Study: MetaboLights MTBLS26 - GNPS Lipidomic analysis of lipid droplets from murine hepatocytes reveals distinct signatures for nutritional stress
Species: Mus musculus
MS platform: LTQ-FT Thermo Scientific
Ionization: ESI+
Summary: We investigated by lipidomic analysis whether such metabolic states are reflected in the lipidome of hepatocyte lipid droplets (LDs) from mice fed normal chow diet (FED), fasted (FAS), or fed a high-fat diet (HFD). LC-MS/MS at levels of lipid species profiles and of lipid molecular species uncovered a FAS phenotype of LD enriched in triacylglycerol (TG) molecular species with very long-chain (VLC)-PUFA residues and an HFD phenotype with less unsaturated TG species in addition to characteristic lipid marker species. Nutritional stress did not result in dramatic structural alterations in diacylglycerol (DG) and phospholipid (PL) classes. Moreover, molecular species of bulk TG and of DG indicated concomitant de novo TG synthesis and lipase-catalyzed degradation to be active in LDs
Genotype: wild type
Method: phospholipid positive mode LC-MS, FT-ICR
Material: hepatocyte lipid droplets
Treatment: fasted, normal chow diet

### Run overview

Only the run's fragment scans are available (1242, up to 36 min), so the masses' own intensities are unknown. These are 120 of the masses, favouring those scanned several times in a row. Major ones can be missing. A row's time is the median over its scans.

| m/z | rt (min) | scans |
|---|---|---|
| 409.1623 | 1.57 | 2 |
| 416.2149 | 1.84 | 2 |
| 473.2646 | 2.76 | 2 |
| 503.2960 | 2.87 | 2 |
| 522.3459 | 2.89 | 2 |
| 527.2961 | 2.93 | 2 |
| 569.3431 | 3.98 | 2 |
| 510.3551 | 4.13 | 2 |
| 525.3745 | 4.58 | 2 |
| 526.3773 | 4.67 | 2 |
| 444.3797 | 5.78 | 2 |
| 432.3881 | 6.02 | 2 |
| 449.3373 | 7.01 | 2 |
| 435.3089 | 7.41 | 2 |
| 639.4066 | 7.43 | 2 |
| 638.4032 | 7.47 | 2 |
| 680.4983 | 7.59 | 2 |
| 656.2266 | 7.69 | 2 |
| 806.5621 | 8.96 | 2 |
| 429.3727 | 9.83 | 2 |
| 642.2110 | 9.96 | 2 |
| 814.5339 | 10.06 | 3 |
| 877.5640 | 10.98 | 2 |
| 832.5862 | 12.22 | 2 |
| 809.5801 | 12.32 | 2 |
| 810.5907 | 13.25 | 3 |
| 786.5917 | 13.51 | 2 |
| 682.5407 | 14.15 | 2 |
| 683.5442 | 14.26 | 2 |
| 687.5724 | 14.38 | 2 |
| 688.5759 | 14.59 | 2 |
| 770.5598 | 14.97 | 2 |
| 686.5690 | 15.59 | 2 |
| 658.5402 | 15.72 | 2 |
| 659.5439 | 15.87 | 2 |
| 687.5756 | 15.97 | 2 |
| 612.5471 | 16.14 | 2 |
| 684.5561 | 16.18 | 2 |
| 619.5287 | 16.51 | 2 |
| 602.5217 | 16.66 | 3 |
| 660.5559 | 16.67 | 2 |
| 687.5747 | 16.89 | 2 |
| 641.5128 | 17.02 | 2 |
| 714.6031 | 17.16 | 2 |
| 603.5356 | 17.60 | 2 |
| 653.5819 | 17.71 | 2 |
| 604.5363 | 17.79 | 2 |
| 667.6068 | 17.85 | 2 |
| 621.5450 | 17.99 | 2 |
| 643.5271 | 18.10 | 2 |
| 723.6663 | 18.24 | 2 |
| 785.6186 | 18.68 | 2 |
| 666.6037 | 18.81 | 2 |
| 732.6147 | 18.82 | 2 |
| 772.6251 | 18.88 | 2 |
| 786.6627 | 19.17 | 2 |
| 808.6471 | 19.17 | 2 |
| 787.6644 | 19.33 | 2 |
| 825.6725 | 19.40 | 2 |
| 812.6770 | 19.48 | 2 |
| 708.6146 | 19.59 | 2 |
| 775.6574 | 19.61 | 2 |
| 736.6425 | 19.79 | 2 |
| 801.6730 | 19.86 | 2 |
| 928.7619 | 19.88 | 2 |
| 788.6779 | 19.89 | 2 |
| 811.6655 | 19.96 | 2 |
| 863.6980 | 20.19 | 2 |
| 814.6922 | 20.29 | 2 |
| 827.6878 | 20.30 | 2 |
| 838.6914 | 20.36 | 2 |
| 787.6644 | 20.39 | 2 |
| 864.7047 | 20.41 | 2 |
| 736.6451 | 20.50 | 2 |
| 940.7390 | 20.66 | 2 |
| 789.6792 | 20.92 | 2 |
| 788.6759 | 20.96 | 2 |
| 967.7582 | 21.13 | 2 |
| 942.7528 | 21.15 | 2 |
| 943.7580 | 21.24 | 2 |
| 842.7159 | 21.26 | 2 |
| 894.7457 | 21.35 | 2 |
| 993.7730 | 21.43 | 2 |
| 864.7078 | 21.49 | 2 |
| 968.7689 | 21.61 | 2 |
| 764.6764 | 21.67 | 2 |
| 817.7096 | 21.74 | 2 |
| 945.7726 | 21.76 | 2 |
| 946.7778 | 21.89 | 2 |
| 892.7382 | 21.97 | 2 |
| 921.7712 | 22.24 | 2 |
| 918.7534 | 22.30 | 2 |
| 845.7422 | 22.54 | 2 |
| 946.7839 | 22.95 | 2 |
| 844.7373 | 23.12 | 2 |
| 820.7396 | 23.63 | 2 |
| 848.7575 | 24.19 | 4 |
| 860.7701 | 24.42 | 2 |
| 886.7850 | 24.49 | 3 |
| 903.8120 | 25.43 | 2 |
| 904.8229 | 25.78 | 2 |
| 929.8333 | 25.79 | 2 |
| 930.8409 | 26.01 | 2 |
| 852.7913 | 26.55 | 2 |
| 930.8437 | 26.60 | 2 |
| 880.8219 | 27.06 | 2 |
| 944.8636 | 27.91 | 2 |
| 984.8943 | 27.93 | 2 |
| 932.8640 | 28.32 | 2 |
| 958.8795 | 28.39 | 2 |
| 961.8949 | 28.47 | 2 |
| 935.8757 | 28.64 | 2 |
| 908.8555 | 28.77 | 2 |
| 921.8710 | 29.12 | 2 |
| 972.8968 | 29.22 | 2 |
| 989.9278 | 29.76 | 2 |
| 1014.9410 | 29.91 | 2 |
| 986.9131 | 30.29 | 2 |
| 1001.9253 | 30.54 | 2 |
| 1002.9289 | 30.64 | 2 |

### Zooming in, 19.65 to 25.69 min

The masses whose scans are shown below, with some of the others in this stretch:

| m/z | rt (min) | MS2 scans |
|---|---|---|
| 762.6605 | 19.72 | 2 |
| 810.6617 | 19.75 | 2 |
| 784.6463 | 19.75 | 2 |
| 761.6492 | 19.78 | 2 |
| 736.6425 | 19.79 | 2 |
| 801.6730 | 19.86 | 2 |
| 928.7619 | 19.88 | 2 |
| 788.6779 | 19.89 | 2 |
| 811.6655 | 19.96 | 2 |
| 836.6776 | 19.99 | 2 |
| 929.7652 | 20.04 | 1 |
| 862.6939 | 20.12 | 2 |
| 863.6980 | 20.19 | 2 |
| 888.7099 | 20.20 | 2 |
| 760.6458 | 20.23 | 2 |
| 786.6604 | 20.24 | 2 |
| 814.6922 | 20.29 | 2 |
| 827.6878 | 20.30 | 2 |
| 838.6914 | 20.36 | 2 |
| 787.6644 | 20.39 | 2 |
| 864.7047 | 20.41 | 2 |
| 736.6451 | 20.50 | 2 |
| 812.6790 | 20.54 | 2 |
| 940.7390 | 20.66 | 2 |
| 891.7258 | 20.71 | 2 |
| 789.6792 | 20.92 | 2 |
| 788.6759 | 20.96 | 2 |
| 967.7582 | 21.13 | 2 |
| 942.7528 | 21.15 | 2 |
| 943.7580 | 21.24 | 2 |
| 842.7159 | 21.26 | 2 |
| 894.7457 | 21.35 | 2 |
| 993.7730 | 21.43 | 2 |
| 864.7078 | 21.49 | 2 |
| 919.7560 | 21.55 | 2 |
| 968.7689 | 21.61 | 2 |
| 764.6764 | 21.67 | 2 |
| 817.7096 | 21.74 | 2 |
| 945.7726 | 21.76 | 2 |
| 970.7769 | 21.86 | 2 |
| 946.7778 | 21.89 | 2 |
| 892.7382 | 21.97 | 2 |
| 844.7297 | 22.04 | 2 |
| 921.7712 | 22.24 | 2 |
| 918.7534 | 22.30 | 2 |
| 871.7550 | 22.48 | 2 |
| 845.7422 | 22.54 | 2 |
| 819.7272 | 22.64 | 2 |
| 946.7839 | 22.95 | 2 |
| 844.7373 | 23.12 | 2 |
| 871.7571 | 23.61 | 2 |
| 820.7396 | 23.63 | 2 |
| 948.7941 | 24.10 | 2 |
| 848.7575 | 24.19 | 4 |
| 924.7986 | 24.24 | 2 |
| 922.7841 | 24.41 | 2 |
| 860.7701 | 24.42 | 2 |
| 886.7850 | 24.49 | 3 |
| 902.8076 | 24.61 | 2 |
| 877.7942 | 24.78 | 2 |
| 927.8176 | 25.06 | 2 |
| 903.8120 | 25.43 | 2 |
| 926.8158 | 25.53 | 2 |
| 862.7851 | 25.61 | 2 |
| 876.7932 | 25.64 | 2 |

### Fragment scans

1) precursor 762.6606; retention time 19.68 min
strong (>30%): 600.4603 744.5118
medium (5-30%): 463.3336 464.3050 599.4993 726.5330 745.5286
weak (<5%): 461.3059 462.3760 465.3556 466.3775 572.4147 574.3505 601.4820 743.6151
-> Best ion formula, uncertain: C47H88NO6+. This scan alone may not settle the call. Much of the strong signal is not assigned to this ion.

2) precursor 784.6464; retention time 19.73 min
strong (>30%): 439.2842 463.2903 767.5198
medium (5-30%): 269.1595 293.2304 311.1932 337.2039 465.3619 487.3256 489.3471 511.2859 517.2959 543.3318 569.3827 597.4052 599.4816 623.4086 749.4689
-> Best ion formula, uncertain: C47H87NNaO6+. This ion alone may not settle the call. Much of the strong signal is not assigned to this ion.

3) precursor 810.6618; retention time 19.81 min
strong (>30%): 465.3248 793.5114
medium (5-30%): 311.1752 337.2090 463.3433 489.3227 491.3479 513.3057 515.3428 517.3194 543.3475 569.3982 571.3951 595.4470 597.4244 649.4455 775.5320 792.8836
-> Best ion formula, uncertain: C49H89NNaO6+. This ion alone may not settle the call. Much of the strong signal is not assigned to this ion.

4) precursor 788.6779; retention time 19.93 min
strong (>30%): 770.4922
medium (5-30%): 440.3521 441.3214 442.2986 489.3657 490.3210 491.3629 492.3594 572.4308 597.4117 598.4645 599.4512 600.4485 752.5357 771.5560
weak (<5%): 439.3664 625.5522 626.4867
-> Best ion formula, uncertain: C49H90NO6+. This scan alone may not settle the call. Much of the strong signal is not assigned to this ion.

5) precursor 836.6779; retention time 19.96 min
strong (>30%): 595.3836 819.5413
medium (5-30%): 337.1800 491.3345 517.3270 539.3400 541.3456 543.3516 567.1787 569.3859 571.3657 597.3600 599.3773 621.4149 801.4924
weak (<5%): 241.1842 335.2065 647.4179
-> Best ion formula, uncertain: C51H91NNaO6+. This ion alone may not settle the call. Much of the strong signal is not assigned to this ion.

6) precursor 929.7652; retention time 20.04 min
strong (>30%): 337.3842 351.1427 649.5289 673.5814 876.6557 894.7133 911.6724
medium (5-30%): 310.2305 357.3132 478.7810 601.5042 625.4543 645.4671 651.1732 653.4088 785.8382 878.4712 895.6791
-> Best ion formula, uncertain: C61H101O6+. Much of the strong signal is not assigned to this ion.

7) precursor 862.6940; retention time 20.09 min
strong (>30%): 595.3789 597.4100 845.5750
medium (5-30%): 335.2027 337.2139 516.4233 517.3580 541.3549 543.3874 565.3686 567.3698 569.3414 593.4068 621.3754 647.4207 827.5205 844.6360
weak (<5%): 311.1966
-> Best ion formula, uncertain: C53H93NNaO6+. This ion alone may not settle the call. Much of the strong signal is not assigned to this ion.

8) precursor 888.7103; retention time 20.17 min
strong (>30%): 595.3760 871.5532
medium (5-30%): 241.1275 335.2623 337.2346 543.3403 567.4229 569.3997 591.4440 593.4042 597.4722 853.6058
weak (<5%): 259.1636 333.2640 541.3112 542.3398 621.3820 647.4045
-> Best ion formula, uncertain: C57H94NO6+. Much of the strong signal is not assigned to this ion.

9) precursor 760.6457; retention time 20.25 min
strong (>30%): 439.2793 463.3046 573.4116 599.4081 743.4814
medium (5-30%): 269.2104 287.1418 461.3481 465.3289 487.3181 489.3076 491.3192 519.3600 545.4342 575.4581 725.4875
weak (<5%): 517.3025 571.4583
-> Best ion formula, uncertain: C47H86NO6+. Much of the strong signal is not assigned to this ion.

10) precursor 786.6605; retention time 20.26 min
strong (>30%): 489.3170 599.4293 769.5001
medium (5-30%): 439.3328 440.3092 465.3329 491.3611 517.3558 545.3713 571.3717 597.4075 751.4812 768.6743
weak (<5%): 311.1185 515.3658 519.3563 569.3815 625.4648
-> Best ion formula, uncertain: C47H89NNaO6+. This ion alone may not settle the call. Much of the strong signal is not assigned to this ion.

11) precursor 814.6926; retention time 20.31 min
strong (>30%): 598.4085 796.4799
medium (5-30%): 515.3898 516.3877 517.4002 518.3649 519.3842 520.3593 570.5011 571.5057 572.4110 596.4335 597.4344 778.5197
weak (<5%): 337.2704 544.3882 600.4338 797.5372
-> Best ion formula, uncertain: C51H92NO6+. Much of the strong signal is not assigned to this ion.

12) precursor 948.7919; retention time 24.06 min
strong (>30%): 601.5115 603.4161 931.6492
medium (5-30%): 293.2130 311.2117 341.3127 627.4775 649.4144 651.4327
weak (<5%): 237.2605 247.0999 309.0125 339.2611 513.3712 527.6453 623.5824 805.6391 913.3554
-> Best ion formula, uncertain: C61H106NO6+. This scan alone may not settle the call. Much of the strong signal is not assigned to this ion.

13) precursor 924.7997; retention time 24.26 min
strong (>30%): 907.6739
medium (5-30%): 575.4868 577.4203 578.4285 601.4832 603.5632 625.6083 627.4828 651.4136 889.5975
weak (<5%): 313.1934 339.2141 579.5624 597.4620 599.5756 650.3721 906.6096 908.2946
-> Best ion formula, uncertain: C59H106NO6+. Much of the strong signal is not assigned to this ion.

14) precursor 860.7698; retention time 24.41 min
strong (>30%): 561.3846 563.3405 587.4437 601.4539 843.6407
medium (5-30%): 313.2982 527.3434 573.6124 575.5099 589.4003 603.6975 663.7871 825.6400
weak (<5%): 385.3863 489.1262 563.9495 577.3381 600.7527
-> Best ion formula, uncertain: C54H102NO6+. Much of the strong signal is not assigned to this ion.

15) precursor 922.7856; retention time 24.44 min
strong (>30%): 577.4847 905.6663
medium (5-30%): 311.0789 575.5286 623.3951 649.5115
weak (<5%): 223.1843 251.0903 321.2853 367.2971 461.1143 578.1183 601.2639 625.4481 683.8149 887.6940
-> Ion C59H104NO6+, likely [M+NH4]+ of C59H100O6; structure open.
Assigned peaks: m/z 251.0903 C13H15O5+; m/z 575.5286 C34H71O6+; m/z 577.4847 C36H65O5+

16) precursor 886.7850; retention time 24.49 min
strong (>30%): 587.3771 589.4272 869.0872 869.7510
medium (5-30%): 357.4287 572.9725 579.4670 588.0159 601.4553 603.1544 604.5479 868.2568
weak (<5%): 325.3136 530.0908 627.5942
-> Best ion formula, uncertain: C56H104NO6+.

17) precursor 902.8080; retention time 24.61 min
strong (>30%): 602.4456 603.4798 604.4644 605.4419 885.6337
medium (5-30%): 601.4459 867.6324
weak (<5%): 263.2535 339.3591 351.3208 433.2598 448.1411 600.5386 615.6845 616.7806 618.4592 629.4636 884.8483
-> Best ion formula, uncertain: C57H108NO6+. This scan alone may not settle the call. Much of the strong signal is not assigned to this ion.

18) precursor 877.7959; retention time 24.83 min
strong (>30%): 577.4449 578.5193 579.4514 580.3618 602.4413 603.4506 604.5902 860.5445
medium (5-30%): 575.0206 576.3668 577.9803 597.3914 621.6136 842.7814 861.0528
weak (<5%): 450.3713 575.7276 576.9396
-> Best ion formula, uncertain: C55H106NO6+. What was isolated is the M+1 isotope of that ion.

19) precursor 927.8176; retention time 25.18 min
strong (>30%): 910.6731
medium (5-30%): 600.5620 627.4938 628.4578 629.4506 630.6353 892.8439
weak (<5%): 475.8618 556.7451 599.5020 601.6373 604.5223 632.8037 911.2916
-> Best ion formula, uncertain: C59H108NO6+. What was isolated is the M+1 isotope of that ion.

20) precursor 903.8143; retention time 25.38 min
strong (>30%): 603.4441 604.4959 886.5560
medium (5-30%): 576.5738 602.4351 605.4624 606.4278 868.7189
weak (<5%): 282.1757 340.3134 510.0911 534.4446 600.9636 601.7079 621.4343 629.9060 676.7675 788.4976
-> Best ion formula, uncertain: C57H108NO6+. What was isolated is the M+1 isotope of that ion.

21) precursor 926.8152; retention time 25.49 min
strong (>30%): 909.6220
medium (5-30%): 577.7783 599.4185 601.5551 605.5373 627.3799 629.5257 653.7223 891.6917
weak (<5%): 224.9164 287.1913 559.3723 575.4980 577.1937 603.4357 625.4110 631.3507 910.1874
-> Best ion formula, uncertain: C59H108NO6+. Much of the strong signal is not assigned to this ion.

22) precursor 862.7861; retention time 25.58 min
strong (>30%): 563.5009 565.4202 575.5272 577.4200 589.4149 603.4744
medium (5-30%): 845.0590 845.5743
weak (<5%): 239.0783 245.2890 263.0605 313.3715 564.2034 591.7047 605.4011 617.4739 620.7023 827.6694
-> Best ion formula, uncertain: C54H104NO6+.

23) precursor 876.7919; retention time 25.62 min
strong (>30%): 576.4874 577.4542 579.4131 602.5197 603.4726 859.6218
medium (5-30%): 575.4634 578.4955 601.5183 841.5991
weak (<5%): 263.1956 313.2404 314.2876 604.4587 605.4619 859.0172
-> Best ion formula, uncertain: C55H106NO6+. This scan alone may not settle the call. Much of the strong signal is not assigned to this ion.

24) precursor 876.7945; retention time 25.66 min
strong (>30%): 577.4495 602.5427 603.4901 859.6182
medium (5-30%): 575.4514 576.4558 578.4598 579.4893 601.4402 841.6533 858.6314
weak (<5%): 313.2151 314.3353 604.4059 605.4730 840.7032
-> Best ion formula, uncertain: C55H106NO6+. This scan alone may not settle the call. Much of the strong signal is not assigned to this ion.

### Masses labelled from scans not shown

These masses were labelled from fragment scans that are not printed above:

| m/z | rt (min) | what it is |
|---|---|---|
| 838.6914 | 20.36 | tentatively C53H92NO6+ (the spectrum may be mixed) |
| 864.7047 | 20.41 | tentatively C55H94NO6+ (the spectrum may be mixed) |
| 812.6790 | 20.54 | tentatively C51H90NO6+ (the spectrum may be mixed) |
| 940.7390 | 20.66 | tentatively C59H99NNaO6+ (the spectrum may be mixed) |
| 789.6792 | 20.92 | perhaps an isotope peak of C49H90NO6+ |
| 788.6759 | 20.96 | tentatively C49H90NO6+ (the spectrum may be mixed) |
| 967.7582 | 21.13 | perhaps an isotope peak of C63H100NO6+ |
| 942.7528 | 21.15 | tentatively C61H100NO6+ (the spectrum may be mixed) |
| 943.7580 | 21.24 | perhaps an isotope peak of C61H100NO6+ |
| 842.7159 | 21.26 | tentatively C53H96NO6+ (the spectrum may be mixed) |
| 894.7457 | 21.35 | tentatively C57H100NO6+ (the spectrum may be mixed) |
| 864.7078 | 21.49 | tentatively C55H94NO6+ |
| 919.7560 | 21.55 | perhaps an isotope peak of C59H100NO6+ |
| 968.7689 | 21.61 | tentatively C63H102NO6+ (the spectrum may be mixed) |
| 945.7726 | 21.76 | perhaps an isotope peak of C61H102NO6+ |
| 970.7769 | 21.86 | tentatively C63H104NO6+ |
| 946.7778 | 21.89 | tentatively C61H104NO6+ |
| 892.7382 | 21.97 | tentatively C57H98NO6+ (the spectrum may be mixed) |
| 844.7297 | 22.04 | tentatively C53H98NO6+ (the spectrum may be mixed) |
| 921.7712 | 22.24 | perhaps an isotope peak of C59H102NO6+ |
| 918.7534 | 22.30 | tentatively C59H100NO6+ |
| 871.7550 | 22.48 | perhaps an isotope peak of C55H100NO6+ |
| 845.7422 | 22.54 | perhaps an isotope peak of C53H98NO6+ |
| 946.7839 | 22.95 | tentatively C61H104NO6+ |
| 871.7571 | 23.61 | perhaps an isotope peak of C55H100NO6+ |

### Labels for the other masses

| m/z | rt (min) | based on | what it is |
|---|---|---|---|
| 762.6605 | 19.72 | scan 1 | tentatively C47H88NO6+ (the spectrum may be mixed) |
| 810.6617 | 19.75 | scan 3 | tentatively C49H89NNaO6+ (the spectrum may be mixed) |
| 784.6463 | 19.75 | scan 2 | tentatively C47H87NNaO6+ (the spectrum may be mixed) |
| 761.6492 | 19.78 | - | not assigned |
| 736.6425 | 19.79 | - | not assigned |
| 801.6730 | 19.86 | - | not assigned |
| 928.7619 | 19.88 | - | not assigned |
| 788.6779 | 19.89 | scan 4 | tentatively C49H90NO6+ (the spectrum may be mixed) |
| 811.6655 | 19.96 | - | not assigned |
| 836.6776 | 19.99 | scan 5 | tentatively C51H91NNaO6+ (the spectrum may be mixed) |
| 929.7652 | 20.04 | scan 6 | tentatively C61H101O6+ (the spectrum may be mixed) |
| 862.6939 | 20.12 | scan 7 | tentatively C53H93NNaO6+ (the spectrum may be mixed) |
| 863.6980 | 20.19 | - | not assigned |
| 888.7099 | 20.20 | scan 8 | tentatively C57H94NO6+ (the spectrum may be mixed) |
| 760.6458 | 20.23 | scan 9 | tentatively C47H86NO6+ (the spectrum may be mixed) |
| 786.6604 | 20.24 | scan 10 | tentatively C47H89NNaO6+ (the spectrum may be mixed) |
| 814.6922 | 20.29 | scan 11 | tentatively C51H92NO6+ (the spectrum may be mixed) |
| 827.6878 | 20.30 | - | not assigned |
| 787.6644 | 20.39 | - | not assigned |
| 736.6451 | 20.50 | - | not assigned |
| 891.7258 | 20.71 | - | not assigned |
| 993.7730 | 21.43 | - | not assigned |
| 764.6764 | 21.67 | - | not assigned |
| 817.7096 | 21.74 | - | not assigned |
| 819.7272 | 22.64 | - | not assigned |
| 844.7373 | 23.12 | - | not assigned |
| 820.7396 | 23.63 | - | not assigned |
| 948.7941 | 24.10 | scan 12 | tentatively C61H106NO6+ (the spectrum may be mixed) |
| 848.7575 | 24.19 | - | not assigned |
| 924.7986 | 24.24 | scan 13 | tentatively C59H106NO6+ (the spectrum may be mixed) |
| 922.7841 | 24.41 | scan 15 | probably C59H100O6 [M+NH4]+ |
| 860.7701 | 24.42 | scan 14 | tentatively C54H102NO6+ (the spectrum may be mixed) |
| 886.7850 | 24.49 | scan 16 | tentatively C56H104NO6+ |
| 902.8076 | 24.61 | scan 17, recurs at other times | tentatively C57H108NO6+ (the spectrum may be mixed) (perhaps background, or a peak's tail) |
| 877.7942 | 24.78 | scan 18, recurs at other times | perhaps an isotope peak of C55H106NO6+ (perhaps background, or a peak's tail) |
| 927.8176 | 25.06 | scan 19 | perhaps an isotope peak of C59H108NO6+ |
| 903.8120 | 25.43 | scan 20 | perhaps an isotope peak of C57H108NO6+ |
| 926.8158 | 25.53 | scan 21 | tentatively C59H108NO6+ (the spectrum may be mixed) |
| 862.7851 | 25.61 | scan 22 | tentatively C54H104NO6+ |
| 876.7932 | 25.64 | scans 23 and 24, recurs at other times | tentatively C55H106NO6+ (the spectrum may be mixed) (perhaps background, or a peak's tail) |